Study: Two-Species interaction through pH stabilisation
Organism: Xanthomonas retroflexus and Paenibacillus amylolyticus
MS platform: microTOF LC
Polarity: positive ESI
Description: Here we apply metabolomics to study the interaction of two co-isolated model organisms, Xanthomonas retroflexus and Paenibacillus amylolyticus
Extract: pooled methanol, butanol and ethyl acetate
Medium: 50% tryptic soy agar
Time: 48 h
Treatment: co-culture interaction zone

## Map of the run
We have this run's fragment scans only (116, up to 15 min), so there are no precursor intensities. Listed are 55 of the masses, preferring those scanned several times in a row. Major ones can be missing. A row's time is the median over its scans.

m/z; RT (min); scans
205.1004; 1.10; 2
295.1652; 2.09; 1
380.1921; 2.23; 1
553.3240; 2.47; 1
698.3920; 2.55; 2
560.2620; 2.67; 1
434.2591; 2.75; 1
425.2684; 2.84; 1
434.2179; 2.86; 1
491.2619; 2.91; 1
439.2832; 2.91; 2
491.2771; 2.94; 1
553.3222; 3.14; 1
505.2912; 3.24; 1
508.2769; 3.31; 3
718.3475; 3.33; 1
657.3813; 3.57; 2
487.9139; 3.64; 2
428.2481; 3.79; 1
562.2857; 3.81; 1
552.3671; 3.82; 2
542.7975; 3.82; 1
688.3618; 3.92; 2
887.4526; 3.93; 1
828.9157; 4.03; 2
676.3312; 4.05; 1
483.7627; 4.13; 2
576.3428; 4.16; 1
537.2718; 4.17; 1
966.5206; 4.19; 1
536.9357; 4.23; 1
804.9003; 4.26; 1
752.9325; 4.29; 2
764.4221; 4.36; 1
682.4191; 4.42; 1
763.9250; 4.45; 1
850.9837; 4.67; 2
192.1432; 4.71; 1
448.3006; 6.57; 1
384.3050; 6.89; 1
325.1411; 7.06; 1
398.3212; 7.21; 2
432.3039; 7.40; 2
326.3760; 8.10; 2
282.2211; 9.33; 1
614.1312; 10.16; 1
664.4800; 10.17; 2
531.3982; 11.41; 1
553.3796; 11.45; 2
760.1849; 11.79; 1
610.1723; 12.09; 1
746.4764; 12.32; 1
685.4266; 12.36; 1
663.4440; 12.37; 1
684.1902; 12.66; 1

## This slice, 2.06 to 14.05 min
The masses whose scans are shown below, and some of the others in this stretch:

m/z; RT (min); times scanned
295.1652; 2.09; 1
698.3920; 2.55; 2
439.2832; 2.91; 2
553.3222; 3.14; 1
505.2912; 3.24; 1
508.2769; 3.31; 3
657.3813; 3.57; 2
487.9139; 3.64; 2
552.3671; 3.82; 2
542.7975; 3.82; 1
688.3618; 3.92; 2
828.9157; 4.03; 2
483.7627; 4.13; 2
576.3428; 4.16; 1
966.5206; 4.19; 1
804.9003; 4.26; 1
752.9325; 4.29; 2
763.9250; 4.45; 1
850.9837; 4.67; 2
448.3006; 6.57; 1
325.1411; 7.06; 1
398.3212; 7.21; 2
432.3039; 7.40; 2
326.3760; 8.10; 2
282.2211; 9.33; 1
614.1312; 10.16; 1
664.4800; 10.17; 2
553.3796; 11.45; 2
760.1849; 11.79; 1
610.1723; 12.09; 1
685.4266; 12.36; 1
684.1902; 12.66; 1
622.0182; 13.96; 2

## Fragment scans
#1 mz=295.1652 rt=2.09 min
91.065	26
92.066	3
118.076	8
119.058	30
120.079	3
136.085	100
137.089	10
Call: [M+H]+ of C15H22N2O4; probably H-Tyr-Ile-OH, CCC(C)C(NC(=O)C(N)Cc1ccc(O)cc1)C(=O)O or a near isomer. A better scan would help confirm this.
Ranked candidates for C15H22N2O4 [M+H]+:
  H-Tyr-Ile-OH, CCC(C)C(NC(=O)C(N)Cc1ccc(O)cc1)C(=O)O (0.29)
  H-Tyr-Leu-OH, CC(C)CC(NC(=O)C(N)Cc1ccc(O)cc1)C(=O)O (0.15)
  H-Leu-Tyr-OH, CC(C)CC(N)C(=O)NC(Cc1ccc(O)cc1)C(=O)O (0.03)
  none of these (0.53)

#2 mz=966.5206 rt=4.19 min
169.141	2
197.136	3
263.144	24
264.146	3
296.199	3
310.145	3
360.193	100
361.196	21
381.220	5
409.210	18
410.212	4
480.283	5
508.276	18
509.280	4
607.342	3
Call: Best ion formula, uncertain: C48H72N9O12+. A better scan would help confirm this.
Peaks:
  263.144 = C19H19O+

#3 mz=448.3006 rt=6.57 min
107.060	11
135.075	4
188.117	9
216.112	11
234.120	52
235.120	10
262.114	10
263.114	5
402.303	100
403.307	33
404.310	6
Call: Best ion formula, uncertain: C26H42NO5+.

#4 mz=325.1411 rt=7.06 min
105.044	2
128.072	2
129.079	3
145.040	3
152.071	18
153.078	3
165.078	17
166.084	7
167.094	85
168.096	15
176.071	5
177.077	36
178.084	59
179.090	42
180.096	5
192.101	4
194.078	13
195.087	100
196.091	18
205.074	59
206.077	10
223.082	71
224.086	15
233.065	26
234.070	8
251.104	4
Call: Best ion formula, uncertain: C20H21O4+. A better scan would help confirm this. Much of the strong signal is not assigned to this ion.

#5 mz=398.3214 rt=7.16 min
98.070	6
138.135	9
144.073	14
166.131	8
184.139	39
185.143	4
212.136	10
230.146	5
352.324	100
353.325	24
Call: Best ion formula, uncertain: C23H44NO4+.
Peaks:
  352.324 = C22H42NO2+

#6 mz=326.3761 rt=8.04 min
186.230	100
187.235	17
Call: Best ion formula, uncertain: C22H48N+. A better scan would help confirm this.

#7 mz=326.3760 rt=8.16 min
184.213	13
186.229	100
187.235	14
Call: Best ion formula, uncertain: C22H48N+. A better scan would help confirm this.

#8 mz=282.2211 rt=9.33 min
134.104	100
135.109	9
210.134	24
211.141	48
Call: Composition C20H28N+; not identified further. A better scan would help confirm this.

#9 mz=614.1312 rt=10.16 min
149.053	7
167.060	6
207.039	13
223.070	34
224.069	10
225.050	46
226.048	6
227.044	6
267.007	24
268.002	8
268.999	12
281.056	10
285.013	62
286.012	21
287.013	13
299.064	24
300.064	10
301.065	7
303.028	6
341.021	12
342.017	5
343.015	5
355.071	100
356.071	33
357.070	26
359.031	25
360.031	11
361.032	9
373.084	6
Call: Reads as siloxane background ion.

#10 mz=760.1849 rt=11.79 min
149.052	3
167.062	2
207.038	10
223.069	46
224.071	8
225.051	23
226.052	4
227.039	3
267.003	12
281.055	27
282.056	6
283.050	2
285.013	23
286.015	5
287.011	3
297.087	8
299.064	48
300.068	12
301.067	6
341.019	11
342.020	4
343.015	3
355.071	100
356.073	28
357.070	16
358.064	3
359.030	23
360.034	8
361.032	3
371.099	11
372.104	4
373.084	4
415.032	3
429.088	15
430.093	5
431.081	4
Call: Reads as siloxane background ion. A better scan would help confirm this.

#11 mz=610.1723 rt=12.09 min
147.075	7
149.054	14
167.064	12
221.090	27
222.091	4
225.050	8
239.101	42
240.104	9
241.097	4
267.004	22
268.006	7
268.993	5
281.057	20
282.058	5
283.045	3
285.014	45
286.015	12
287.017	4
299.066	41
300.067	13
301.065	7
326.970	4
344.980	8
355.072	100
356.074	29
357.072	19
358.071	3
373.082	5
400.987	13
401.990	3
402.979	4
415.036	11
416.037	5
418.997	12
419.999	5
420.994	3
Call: Reads as siloxane background ion. A better scan would help confirm this.

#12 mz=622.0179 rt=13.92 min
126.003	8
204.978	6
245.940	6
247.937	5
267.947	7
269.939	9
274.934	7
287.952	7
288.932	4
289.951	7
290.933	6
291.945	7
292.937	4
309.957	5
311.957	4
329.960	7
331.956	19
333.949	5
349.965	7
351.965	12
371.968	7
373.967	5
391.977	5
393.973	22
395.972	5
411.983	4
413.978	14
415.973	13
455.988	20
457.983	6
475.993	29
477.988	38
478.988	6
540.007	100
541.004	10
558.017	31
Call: Reads as inorganic or metal-containing ion. A better scan would help confirm this.

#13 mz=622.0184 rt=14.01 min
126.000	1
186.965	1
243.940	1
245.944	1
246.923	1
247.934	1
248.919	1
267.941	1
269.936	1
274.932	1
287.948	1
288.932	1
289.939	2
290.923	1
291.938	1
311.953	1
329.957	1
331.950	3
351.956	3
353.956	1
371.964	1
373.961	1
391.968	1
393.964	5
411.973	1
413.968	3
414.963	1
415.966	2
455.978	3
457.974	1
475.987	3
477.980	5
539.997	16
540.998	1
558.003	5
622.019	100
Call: Reads as inorganic or metal-containing ion.

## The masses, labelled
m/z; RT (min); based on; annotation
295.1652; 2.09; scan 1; likely H-Tyr-Ile-OH or an isomer, C15H22N2O4 [M+H]+
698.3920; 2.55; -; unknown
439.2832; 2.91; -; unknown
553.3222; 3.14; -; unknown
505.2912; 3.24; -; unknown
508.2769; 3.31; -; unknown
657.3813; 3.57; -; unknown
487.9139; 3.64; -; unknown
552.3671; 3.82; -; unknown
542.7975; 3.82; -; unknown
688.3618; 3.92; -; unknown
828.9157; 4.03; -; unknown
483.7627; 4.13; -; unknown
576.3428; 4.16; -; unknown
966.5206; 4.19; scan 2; tentatively C48H72N9O12+
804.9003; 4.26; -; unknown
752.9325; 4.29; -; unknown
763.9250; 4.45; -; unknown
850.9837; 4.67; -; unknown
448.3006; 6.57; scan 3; tentatively C26H42NO5+
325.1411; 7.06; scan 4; tentatively C20H21O4+ (the spectrum may be mixed)
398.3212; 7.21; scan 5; tentatively C23H44NO4+
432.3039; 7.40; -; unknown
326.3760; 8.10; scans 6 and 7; tentatively C22H48N+
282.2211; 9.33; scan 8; probably C20H28N+
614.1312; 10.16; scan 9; probably a siloxane background ion
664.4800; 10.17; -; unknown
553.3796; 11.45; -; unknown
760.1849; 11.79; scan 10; probably a siloxane background ion
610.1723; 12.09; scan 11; probably a siloxane background ion
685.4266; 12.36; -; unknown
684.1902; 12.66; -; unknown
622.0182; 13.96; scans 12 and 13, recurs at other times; probably an inorganic or metal-containing ion (perhaps background, or a peak's tail)